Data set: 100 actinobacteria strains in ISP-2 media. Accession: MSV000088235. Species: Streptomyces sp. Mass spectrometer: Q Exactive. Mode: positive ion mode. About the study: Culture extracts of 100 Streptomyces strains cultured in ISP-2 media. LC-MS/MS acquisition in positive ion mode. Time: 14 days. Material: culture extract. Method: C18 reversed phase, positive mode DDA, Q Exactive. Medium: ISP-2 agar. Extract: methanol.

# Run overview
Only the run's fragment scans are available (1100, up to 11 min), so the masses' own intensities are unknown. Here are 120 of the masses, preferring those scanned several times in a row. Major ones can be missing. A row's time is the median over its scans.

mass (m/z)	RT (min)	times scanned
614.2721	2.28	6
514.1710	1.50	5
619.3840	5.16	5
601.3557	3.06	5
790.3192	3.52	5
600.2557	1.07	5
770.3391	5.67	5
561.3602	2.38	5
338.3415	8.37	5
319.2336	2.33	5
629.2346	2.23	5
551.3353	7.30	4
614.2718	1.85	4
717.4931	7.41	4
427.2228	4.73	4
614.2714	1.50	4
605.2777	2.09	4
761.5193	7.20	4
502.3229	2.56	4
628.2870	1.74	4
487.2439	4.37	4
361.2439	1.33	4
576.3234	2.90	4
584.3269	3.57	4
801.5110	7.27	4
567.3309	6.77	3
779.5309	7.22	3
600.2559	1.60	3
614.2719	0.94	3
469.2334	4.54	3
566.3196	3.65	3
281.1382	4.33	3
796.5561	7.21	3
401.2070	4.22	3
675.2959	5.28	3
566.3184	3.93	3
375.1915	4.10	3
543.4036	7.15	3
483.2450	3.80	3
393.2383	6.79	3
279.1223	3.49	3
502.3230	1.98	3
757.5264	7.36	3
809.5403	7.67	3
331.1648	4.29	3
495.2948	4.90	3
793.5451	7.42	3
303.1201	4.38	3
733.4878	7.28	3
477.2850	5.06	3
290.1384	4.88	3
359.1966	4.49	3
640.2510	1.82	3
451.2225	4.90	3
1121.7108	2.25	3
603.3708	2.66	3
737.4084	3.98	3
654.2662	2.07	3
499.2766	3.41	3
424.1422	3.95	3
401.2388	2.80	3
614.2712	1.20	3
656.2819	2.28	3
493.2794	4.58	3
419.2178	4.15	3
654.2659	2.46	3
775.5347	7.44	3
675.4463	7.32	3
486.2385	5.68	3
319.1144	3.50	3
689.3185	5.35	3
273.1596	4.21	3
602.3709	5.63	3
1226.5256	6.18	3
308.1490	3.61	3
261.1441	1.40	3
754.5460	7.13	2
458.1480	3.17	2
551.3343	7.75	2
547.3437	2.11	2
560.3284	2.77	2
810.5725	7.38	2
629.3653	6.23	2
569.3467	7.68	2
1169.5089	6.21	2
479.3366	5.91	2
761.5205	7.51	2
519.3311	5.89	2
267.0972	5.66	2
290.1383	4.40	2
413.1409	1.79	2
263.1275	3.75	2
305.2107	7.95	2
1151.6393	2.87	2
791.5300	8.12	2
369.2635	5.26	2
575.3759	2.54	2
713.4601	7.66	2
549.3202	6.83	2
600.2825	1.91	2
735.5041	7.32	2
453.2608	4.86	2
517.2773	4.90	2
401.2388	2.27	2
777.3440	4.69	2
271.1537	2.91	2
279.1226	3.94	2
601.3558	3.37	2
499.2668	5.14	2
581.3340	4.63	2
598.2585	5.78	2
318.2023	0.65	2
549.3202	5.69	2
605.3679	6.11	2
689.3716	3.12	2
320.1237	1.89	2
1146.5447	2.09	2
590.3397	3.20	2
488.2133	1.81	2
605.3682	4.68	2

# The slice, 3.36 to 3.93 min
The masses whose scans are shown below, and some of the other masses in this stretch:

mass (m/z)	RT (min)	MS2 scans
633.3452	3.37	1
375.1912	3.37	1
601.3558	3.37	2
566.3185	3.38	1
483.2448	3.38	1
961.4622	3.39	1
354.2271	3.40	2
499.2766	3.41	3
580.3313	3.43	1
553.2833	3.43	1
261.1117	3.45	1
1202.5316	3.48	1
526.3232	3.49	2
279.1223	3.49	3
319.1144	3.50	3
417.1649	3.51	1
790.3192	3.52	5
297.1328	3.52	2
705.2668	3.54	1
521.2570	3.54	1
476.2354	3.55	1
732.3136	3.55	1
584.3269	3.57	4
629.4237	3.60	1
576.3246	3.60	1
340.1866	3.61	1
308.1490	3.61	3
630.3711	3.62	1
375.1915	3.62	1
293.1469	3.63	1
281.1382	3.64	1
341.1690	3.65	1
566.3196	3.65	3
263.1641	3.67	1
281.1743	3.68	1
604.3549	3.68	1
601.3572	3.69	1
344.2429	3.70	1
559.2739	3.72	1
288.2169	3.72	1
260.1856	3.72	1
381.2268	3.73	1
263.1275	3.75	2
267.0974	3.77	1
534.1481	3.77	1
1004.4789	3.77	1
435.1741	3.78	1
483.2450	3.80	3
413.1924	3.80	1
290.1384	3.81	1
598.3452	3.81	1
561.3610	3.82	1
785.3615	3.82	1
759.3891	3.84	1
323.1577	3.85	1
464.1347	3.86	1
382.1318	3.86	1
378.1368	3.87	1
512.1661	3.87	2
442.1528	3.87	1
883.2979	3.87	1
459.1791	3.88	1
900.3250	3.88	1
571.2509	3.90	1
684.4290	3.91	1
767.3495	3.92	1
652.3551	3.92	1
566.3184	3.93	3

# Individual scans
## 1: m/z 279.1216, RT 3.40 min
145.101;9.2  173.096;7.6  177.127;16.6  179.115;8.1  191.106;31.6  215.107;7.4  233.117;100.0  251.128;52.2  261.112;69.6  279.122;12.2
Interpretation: The ion is C15H19O5+. Estimated probability 1.00.
Peak formulas, by exact mass: m/z 145.101 C11H13+; m/z 173.096 C12H13O+; m/z 177.127 C12H17O+; m/z 191.106 C12H15O2+ loss of C3H4O3; m/z 215.107 C14H15O2+ loss of CH2O2 + H2O; m/z 233.117 C14H17O3+ loss of CH2O2; m/z 251.128 C14H19O4+ loss of CO; m/z 261.112 C15H17O4+ loss of H2O; m/z 279.122 C15H19O5+ precursor

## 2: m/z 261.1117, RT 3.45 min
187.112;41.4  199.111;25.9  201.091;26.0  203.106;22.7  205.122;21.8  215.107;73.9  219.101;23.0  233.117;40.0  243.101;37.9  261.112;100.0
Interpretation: The ion is C15H17O4+. Estimated probability 1.00.
Peak formulas, by exact mass: m/z 187.112 C13H15O+ loss of C2H2O3; m/z 199.111 C14H15O+ loss of CH2O3; m/z 201.091 C13H13O2+ loss of C2H4O2; m/z 203.106 C13H15O2+ loss of C2H2O2; m/z 205.122 C13H17O2+ loss of C2O2; m/z 215.107 C14H15O2+ loss of CH2O2; m/z 219.101 C13H15O3+ loss of C2H2O; m/z 233.117 C14H17O3+ loss of CO; m/z 243.101 C15H15O3+ loss of H2O; m/z 261.112 C15H17O4+ precursor

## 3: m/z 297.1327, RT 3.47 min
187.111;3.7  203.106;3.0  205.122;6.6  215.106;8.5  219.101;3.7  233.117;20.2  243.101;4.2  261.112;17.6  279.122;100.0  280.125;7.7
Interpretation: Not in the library, but it fragments like Zaluzanin C, 15-hydroxy (C=C1C(=O)OC2C1CCC(=C)C1CC(O)C(CO)C12) offset by +31.9898 = +O2. 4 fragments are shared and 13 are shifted. So [M+H]+ of C15H20O6. Likely change: two more oxygens. The link is tentative.
Peak formulas, by exact mass: m/z 187.111 C13H15O+; m/z 203.106 C13H15O2+ loss of C2H6O4; m/z 205.122 C13H17O2+ loss of C2H4O4; m/z 215.106 C14H15O2+; m/z 219.101 C13H15O3+ loss of C2H6O3; m/z 233.117 C14H17O3+ loss of CH2O2 + H2O; m/z 243.101 C15H15O3+ loss of 3 H2O; m/z 261.112 C15H17O4+ loss of 2 H2O; m/z 279.122 C15H19O5+ loss of H2O

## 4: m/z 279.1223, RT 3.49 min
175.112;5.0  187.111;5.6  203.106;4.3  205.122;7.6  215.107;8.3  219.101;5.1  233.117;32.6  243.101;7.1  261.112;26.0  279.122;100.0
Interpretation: Appears at about the same time as scan 3, and the two masses fit one molecule, C15H20O6, as [M+H]+ there and [M+H-H2O]+ here. The ion is then C15H19O5+.
Peak formulas, by exact mass: m/z 175.112 C12H15O+; m/z 187.111 C13H15O+ loss of C2H4O4; m/z 203.106 C13H15O2+ loss of C2H4O3; m/z 205.122 C13H17O2+ loss of C2H2O3; m/z 215.107 C14H15O2+ loss of CH2O2 + H2O; m/z 219.101 C13H15O3+ loss of C2H4O2; m/z 233.117 C14H17O3+ loss of CH2O2; m/z 243.101 C15H15O3+ loss of 2 H2O; m/z 261.112 C15H17O4+ loss of H2O; m/z 279.122 C15H19O5+ precursor

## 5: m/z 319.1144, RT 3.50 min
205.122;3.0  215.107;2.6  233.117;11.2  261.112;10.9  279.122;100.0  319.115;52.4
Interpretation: Elutes with scan 3, and the two masses fit one molecule, C15H20O6, as [M+H]+ there and [M+Na]+ here. That would make the ion C15H20NaO6+.
Peak formulas, by exact mass: m/z 233.117 C14H17O3+ loss of CH3NaO3; m/z 261.112 C15H17O4+; m/z 279.122 C15H19O5+ loss of HNaO; m/z 319.115 C15H20NaO6+ precursor

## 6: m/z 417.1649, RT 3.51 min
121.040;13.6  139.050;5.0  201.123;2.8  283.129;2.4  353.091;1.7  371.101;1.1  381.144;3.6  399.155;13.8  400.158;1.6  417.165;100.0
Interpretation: Ion formula probably C21H25N2O7+. Estimated probability 0.70.
Peak formulas, by exact mass: m/z 121.040 C6H5N2O+; m/z 139.050 C6H7N2O2+; m/z 201.123 C9H17N2O3+; m/z 283.129 C13H19N2O5+; m/z 381.144 C21H21N2O5+ loss of 2 H2O; m/z 399.155 C21H23N2O6+ loss of H2O; m/z 417.165 C21H25N2O7+ precursor

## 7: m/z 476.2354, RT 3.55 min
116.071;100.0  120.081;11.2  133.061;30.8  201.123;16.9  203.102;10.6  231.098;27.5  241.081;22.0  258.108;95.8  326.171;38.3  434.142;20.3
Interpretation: By mass alone: 120.081 C8H10N+, 116.071 C5H10NO2+.

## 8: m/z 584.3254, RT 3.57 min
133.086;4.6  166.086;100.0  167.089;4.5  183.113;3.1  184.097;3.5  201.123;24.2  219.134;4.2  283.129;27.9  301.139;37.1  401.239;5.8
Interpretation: The ion is C27H46N5O9+. Estimated probability 0.97.
Peak formulas, by exact mass: m/z 133.086 C6H13O3+; m/z 166.086 C9H12NO2+; m/z 201.123 C9H17N2O3+; m/z 219.134 C9H19N2O4+; m/z 283.129 C13H19N2O5+; m/z 301.139 C13H21N2O6+; m/z 401.239 C18H33N4O6+

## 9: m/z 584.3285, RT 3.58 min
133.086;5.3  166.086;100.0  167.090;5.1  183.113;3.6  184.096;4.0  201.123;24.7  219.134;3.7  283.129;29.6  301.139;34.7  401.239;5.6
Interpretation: The ion is C27H46N5O9+. Estimated probability 0.97.
Peak formulas, by exact mass: m/z 133.086 C6H13O3+; m/z 166.086 C9H12NO2+; m/z 201.123 C9H17N2O3+; m/z 283.129 C13H19N2O5+; m/z 301.139 C13H21N2O6+; m/z 401.239 C18H33N4O6+

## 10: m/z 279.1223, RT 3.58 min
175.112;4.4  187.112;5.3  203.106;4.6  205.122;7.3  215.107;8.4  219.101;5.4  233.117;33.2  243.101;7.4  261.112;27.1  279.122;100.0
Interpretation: Elutes with scan 3, and the two masses fit one molecule, C15H20O6, as [M+H]+ there and [M+H-H2O]+ here. So this ion is probably C15H19O5+.
Peak formulas, by exact mass: m/z 175.112 C12H15O+; m/z 187.112 C13H15O+ loss of C2H4O4; m/z 205.122 C13H17O2+ loss of C2H2O3; m/z 215.107 C14H15O2+ loss of CH2O2 + H2O; m/z 219.101 C13H15O3+ loss of C2H4O2; m/z 233.117 C14H17O3+ loss of CH2O2; m/z 243.101 C15H15O3+ loss of 2 H2O; m/z 261.112 C15H17O4+ loss of H2O; m/z 279.122 C15H19O5+ precursor

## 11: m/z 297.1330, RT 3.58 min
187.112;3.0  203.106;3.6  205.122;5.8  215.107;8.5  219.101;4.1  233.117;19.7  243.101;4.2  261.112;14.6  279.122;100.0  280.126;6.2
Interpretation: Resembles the [M+H]+ spectrum of Zaluzanin C, 15-hydroxy (C=C1C(=O)OC2C1CCC(=C)C1CC(O)C(CO)C12, m/z 265.1434); the precursor differs by +O2. (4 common, 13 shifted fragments) So [M+H]+ of C15H20O6. Reads as two more oxygens. The scaffold is a hypothesis.
Peak formulas, by exact mass: m/z 187.112 C13H15O+; m/z 203.106 C13H15O2+ loss of C2H6O4; m/z 205.122 C13H17O2+ loss of C2H4O4; m/z 215.107 C14H15O2+; m/z 219.101 C13H15O3+ loss of C2H6O3; m/z 233.117 C14H17O3+ loss of CH2O2 + H2O; m/z 243.101 C15H15O3+ loss of 3 H2O; m/z 261.112 C15H17O4+ loss of 2 H2O; m/z 279.122 C15H19O5+ loss of H2O

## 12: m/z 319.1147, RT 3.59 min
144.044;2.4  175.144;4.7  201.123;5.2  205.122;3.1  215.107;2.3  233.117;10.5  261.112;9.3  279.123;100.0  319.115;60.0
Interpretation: Appears at about the same time as scan 3, and together they fit one molecule, C15H20O6, as [M+H]+ there and [M+Na]+ here. The ion is then C15H20NaO6+.
Peak formulas, by exact mass: m/z 233.117 C14H17O3+ loss of CH3NaO3; m/z 261.112 C15H17O4+; m/z 279.123 C15H19O5+ loss of HNaO; m/z 319.115 C15H20NaO6+ precursor

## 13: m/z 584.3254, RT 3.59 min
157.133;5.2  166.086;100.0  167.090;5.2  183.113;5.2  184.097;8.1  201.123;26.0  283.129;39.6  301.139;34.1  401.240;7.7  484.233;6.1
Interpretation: The ion is C27H46N5O9+. Estimated probability 0.97.
Peak formulas, by exact mass: m/z 157.133 C8H17N2O+; m/z 166.086 C9H12NO2+; m/z 183.113 C9H15N2O2+; m/z 184.097 C9H14NO3+; m/z 201.123 C9H17N2O3+; m/z 283.129 C13H19N2O5+; m/z 301.139 C13H21N2O6+; m/z 401.240 C18H33N4O6+

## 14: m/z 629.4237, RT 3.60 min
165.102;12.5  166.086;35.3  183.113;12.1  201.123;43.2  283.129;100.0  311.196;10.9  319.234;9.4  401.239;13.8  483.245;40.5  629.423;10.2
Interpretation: Ion formula probably C30H57N6O8+. Estimated probability 0.54.
Peak formulas, by exact mass: m/z 165.102 C9H13N2O+; m/z 166.086 C9H12NO2+; m/z 183.113 C9H15N2O2+; m/z 201.123 C9H17N2O3+; m/z 283.129 C13H19N2O5+; m/z 311.196 C16H27N2O4+; m/z 319.234 C14H31N4O4+; m/z 401.239 C18H33N4O6+; m/z 629.423 C30H57N6O8+ precursor

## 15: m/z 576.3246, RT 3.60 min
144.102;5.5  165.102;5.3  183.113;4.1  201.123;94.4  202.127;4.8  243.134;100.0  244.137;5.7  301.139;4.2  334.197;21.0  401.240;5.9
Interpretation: [M+H]+ of MFO-1 (C25H45N5O10); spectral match. N(O)(CCCCCN=C(O)CCC(=O)N(O)CCCCCN=C(O)CCC(=O)N(O)CCCCC(=O)O)C(C)=O. Belongs to Fatty Acyls.
Peak formulas, by exact mass: m/z 144.102 C7H14NO2+ (*CCCCCN(O)C(C)=O); m/z 165.102 C9H13N2O+; m/z 183.113 C9H15N2O2+; m/z 201.123 C9H17N2O3+ (*CC(O)=NCCCCCN(O)C(C)=O); m/z 243.134 C11H19N2O4+ (*C(=O)CCC(O)=NCCCCCN(O)C(C)=O); m/z 301.139 C13H21N2O6+; m/z 334.197 C14H28N3O6+ (*N(O)CCCCCN=C(O)CCC(=O)N(O)CCCCC(=O)O); m/z 401.240 C18H33N4O6+ (*CC(O)=NCCCCCN(O)C(=O)CCC(O)=NCCCCCN(O)C(C)=O)

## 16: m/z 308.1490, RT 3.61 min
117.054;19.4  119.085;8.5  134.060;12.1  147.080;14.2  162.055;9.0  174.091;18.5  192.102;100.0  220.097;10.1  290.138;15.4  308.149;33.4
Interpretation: Ion C16H22NO5+, likely [M+H]+ of C16H21NO5; structure open. Estimated probability 0.84.
Peak formulas, by exact mass: m/z 117.054 C5H9O3+; m/z 119.085 C9H11+; m/z 134.060 C8H8NO+; m/z 147.080 C10H11O+; m/z 162.055 C9H8NO2+; m/z 174.091 C11H12NO+; m/z 192.102 C11H14NO2+; m/z 220.097 C12H14NO3+ loss of C4H8O2; m/z 290.138 C16H20NO4+ loss of H2O; m/z 308.149 C16H22NO5+ precursor

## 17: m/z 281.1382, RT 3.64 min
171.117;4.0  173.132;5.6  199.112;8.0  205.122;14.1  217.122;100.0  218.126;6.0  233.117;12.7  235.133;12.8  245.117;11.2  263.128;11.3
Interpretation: Ion C15H21O5+, likely [M+H]+ of C15H20O5; structure open. Estimated probability 0.98.
Peak formulas, by exact mass: m/z 173.132 C13H17+; m/z 199.112 C14H15O+; m/z 205.122 C13H17O2+ loss of C2H4O3; m/z 217.122 C14H17O2+ loss of CH2O2 + H2O; m/z 233.117 C14H17O3+ loss of CH4O2; m/z 235.133 C14H19O3+ loss of CH2O2; m/z 245.117 C15H17O3+ loss of 2 H2O; m/z 263.128 C15H19O4+ loss of H2O

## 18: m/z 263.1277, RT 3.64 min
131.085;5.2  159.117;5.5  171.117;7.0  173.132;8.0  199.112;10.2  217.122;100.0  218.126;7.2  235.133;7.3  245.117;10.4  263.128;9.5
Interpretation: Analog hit: 8,9-epoxy-14-oxo-germacra-1,10E,4,5Z,7,11-trienolide | C=C1C(=O)OC2C=C(C)CCC=C(C=O)C3OC3C12 | [M+H]+ | delta +2.0157 | +H2. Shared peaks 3, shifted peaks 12. Likely C15H18O4, observed as [M+H]+. Suggests two more hydrogens (a reduced form). The link is tentative.
Peak formulas, by exact mass: m/z 131.085 C10H11+; m/z 159.117 C12H15+; m/z 171.117 C13H15+ loss of C2H4O4; m/z 173.132 C13H17+ loss of C2H2O4; m/z 199.112 C14H15O+ loss of CH2O2 + H2O; m/z 217.122 C14H17O2+ loss of CH2O2; m/z 235.133 C14H19O3+ loss of CO; m/z 245.117 C15H17O3+ loss of H2O; m/z 263.128 C15H19O4+ precursor

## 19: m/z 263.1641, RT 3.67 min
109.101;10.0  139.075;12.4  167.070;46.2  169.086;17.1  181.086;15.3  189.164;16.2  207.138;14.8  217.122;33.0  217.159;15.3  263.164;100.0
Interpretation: The ion is C16H23O3+. Estimated probability 1.00.
Peak formulas, by exact mass: m/z 109.101 C8H13+; m/z 139.075 C8H11O2+; m/z 167.070 C9H11O3+ loss of C7H12; m/z 169.086 C9H13O3+ loss of C7H10; m/z 181.086 C10H13O3+ loss of C6H10; m/z 189.164 C14H21+ loss of C2H2O3; m/z 207.138 C13H19O2+ loss of C3H4O; m/z 217.122 C14H17O2+ loss of C2H6O; m/z 217.159 C15H21O+ loss of CH2O2; m/z 263.164 C16H23O3+ precursor

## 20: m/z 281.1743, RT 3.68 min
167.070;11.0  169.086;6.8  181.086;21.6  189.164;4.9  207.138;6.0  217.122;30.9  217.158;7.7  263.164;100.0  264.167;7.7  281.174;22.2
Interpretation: The ion is C16H25O4+. Estimated probability 1.00.
Peak formulas, by exact mass: m/z 167.070 C9H11O3+; m/z 169.086 C9H13O3+; m/z 181.086 C10H13O3+; m/z 189.164 C14H21+ loss of C2H4O4; m/z 207.138 C13H19O2+ loss of C3H6O2; m/z 217.122 C14H17O2+; m/z 217.158 C15H21O+ loss of CH2O2 + H2O; m/z 263.164 C16H23O3+ loss of H2O; m/z 281.174 C16H25O4+ precursor

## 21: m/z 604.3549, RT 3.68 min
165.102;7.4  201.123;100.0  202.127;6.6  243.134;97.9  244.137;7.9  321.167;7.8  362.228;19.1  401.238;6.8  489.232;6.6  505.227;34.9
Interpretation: By mass alone: 165.102 C9H13N2O+.

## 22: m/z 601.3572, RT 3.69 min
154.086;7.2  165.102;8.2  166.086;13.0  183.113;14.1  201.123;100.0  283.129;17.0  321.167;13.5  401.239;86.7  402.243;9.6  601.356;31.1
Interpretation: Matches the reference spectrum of deferrioxamine E. Formula C27H48N6O9, ion [M+H]+, structure O=C1CCC(=O)N(O)CCCCCNC(=O)CCC(=O)N(O)CCCCCNC(=O)CCC(=O)N(O)CCCCCN1. Isomers are not excluded. Compound class: Phenylpropanoids and polyketides > Macrolactams.
Peak formulas, by exact mass: m/z 154.086 C8H12NO2+; m/z 165.102 C9H13N2O+; m/z 166.086 C9H12NO2+; m/z 183.113 C9H15N2O2+; m/z 201.123 C9H17N2O3+; m/z 283.129 C13H19N2O5+; m/z 401.239 C18H33N4O6+; m/z 601.356 C27H49N6O9+ precursor

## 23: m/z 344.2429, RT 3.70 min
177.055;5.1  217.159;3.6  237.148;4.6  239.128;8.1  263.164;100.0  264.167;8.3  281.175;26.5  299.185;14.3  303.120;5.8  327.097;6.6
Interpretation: The ion is C18H34NO5+. Estimated probability 0.91.
Peak formulas, by exact mass: m/z 177.055 C10H9O3+; m/z 263.164 C16H23O3+; m/z 281.175 C16H25O4+; m/z 299.185 C16H27O5+ loss of C2H7N

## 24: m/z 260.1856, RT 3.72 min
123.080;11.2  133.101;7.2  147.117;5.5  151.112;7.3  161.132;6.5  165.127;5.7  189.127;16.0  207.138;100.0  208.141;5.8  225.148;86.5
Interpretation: Ion C13H26NO4+, likely [M+NH4]+ of C13H22O4; structure open. Estimated probability 0.98.
Peak formulas, by exact mass: m/z 133.101 C10H13+; m/z 147.117 C11H15+; m/z 151.112 C10H15O+; m/z 161.132 C12H17+; m/z 165.127 C11H17O+; m/z 189.127 C13H17O+; m/z 207.138 C13H19O2+ loss of 2 H2O + NH3; m/z 225.148 C13H21O3+ loss of H2O + NH3

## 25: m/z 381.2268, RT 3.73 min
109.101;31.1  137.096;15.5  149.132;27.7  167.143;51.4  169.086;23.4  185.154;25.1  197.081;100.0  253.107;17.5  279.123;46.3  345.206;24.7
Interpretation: Ion formula probably C21H33O6+. Estimated probability 0.81.
Peak formulas, by exact mass: m/z 109.101 C8H13+; m/z 137.096 C9H13O+; m/z 149.132 C11H17+; m/z 167.143 C11H19O+; m/z 169.086 C9H13O3+; m/z 185.154 C11H21O2+; m/z 197.081 C10H13O4+; m/z 253.107 C13H17O5+; m/z 279.123 C15H19O5+; m/z 345.206 C21H29O4+ loss of 2 H2O

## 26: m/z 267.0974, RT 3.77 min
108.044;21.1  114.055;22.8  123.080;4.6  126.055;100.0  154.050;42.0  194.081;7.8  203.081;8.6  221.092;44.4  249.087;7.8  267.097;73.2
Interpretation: The ion is C12H15N2O5+. Estimated probability 1.00. Likely class: Carboxylic acids and derivatives.
Peak formulas, by exact mass: m/z 108.044 C6H6NO+; m/z 114.055 C5H8NO2+; m/z 126.055 C6H8NO2+; m/z 154.050 C7H8NO3+; m/z 194.081 C10H12NO3+ loss of C2H3NO2; m/z 203.081 C11H11N2O2+ loss of CH2O2 + H2O; m/z 221.092 C11H13N2O3+ loss of CH2O2; m/z 249.087 C12H13N2O4+ loss of H2O; m/z 267.097 C12H15N2O5+ precursor

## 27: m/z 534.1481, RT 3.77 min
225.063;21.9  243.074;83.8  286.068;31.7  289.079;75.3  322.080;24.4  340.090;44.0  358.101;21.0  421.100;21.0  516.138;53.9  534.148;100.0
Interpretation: Ranked ion formulas (unconfirmed): C20H29N3O12P+, score 0.08. Neutral losses: H2O to 516.138.

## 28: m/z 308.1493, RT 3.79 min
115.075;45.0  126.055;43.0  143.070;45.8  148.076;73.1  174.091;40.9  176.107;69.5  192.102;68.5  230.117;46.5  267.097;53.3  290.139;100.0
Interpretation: Ion C16H22NO5+, likely [M+H]+ of C16H21NO5; structure open. Estimated probability 0.83.
Peak formulas, by exact mass: m/z 115.075 C6H11O2+; m/z 126.055 C6H8NO2+; m/z 143.070 C7H11O3+; m/z 148.076 C9H10NO+; m/z 174.091 C11H12NO+; m/z 176.107 C11H14NO+; m/z 192.102 C11H14NO2+; m/z 230.117 C14H16NO2+ loss of C2H6O3; m/z 290.139 C16H20NO4+ loss of H2O

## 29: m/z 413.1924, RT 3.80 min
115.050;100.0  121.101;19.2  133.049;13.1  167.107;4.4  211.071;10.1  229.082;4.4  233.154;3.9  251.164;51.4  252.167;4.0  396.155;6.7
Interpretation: Ranked ion formulas (unconfirmed): C19H29N2O8+, score 0.16; C20H25N6O4+, score 0.13. By mass alone: 133.049 C5H9O4+, 121.101 C9H13+, 115.050 C4H7N2O2+.

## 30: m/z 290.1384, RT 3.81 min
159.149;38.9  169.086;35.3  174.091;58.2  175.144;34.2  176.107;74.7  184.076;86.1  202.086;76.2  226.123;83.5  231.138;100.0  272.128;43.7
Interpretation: The ion is best explained as C16H20NO4+.
Peak formulas, by exact mass: m/z 169.086 C9H13O3+; m/z 174.091 C11H12NO+; m/z 176.107 C11H14NO+; m/z 184.076 C12H10NO+; m/z 202.086 C12H12NO2+ loss of C4H8O2; m/z 226.123 C15H16NO+ loss of CH2O2 + H2O; m/z 231.138 C15H19O2+ loss of CHNO2; m/z 272.128 C16H18NO3+ loss of H2O

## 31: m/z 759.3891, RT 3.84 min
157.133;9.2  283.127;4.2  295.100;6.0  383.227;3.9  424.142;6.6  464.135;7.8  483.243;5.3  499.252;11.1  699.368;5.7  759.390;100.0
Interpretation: Ion C35H56N6NaO11+, likely [M+Na]+ of C35H56N6O11; structure open. This ion alone may not settle the call. Estimated probability 0.83.
Peak formulas, by exact mass: m/z 157.133 C8H17N2O+; m/z 424.142 C15H23N5NaO8+; m/z 699.368 C33H52N6NaO9+ loss of C2H4O2; m/z 759.390 C35H56N6NaO11+ precursor

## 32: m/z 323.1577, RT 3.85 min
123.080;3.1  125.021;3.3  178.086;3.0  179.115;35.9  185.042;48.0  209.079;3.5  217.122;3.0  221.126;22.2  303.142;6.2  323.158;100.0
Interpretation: Ion formula probably C14H24N2NaO5+. Estimated probability 0.57.
Peak formulas, by exact mass: m/z 125.021 C4H6NaO3+; m/z 178.086 C10H12NO2+; m/z 179.115 C8H16N2NaO+; m/z 185.042 C6H10NaO5+; m/z 209.079 C9H14NaO4+; m/z 221.126 C10H18N2NaO2+; m/z 323.158 C14H24N2NaO5+ precursor

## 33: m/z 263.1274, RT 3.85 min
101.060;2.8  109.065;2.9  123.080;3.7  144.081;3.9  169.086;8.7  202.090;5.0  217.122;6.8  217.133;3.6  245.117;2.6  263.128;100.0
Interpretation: Ion C15H19O4+, likely [M+H]+ of C15H18O4; structure open. Estimated probability 0.92.
Peak formulas, by exact mass: m/z 101.060 C5H9O2+; m/z 109.065 C7H9O+; m/z 169.086 C9H13O3+ loss of C6H6O; m/z 217.122 C14H17O2+ loss of CH2O2; m/z 245.117 C15H17O3+ loss of H2O; m/z 263.128 C15H19O4+ precursor

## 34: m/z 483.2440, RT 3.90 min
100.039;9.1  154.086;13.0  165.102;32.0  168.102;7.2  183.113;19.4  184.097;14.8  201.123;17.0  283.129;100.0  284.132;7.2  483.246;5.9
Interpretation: Ion formula probably C22H35N4O8+. Estimated probability 0.57.
Peak formulas, by exact mass: m/z 100.039 C4H6NO2+; m/z 154.086 C8H12NO2+; m/z 165.102 C9H13N2O+; m/z 168.102 C9H14NO2+; m/z 183.113 C9H15N2O2+; m/z 184.097 C9H14NO3+; m/z 201.123 C9H17N2O3+; m/z 283.129 C13H19N2O5+; m/z 483.246 C22H35N4O8+ precursor

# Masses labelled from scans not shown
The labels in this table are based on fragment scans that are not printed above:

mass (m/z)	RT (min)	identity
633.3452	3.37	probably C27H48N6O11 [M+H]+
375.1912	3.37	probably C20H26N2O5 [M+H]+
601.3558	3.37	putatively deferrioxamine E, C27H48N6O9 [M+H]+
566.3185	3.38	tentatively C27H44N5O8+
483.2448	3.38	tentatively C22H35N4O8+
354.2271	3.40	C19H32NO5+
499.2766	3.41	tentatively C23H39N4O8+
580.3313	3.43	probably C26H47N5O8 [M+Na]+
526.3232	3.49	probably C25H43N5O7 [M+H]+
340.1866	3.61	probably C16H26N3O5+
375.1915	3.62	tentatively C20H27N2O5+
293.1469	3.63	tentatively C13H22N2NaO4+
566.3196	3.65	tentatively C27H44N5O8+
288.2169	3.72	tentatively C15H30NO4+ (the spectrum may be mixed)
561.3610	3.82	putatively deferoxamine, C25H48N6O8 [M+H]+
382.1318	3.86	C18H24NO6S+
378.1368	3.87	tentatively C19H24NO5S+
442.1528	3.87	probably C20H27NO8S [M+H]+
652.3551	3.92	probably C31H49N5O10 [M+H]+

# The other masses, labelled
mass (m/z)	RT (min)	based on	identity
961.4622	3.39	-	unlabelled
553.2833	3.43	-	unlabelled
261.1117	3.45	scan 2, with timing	probably [M+H-2H2O]+ of the molecule that gives 297.1328 (C15H20O6)
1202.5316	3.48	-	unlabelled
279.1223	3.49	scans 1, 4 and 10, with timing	probably [M+H-H2O]+ of the molecule that gives 297.1328 (C15H20O6)
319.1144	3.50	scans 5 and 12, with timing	probably [M+Na]+ of the molecule that gives 297.1328 (C15H20O6)
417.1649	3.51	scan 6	tentatively C21H25N2O7+
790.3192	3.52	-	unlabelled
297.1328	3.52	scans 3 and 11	probably C15H20O6 [M+H]+
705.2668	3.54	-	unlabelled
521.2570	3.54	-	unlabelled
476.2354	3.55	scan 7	unlabelled
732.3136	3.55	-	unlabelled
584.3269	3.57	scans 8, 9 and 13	C27H46N5O9+
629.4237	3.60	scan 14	tentatively C30H57N6O8+
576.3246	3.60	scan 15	putatively MFO-1, C25H45N5O10 [M+H]+
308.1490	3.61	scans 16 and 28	probably C16H21NO5 [M+H]+
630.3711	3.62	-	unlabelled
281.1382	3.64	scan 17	probably C15H20O5 [M+H]+
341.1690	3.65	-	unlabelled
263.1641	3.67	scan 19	C16H23O3+
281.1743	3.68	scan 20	C16H25O4+
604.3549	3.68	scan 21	unlabelled
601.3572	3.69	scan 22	putatively deferrioxamine E, C27H48N6O9 [M+H]+
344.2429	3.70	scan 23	C18H34NO5+
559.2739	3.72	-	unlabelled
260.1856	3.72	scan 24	probably C13H22O4 [M+NH4]+
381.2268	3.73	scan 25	tentatively C21H33O6+
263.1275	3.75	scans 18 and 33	probably C15H18O4 [M+H]+
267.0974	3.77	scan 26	C12H15N2O5+
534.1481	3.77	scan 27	unlabelled
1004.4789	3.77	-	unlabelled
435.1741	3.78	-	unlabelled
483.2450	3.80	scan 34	tentatively C22H35N4O8+
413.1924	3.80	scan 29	unlabelled
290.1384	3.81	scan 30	C16H20NO4+
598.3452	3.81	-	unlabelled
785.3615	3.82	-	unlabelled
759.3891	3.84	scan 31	probably C35H56N6O11 [M+Na]+
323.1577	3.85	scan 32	tentatively C14H24N2NaO5+
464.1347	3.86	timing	probably [M+Na]+ of the molecule that gives 442.1528 (C20H27NO8S)
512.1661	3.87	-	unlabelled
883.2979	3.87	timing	probably [2M+H]+ of the molecule that gives 442.1528 (C20H27NO8S)
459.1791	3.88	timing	probably [M+NH4]+ of the molecule that gives 442.1528 (C20H27NO8S)
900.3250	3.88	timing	probably [2M+NH4]+ of the molecule that gives 442.1528 (C20H27NO8S)
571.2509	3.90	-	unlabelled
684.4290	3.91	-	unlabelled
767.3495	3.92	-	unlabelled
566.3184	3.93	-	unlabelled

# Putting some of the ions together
- At 3.52 min, 4 masses probably come from one molecule, C15H20O6: 297.1328 [M+H]+, 319.1144 [M+Na]+, 279.1223 [M+H-H2O]+ and 261.1117 [M+H-2H2O]+.
- At 3.87 min, 5 masses probably come from one molecule, C20H27NO8S: 442.1528 [M+H]+, 464.1347 [M+Na]+, 459.1791 [M+NH4]+, 883.2979 [2M+H]+ and 900.3250 [2M+NH4]+.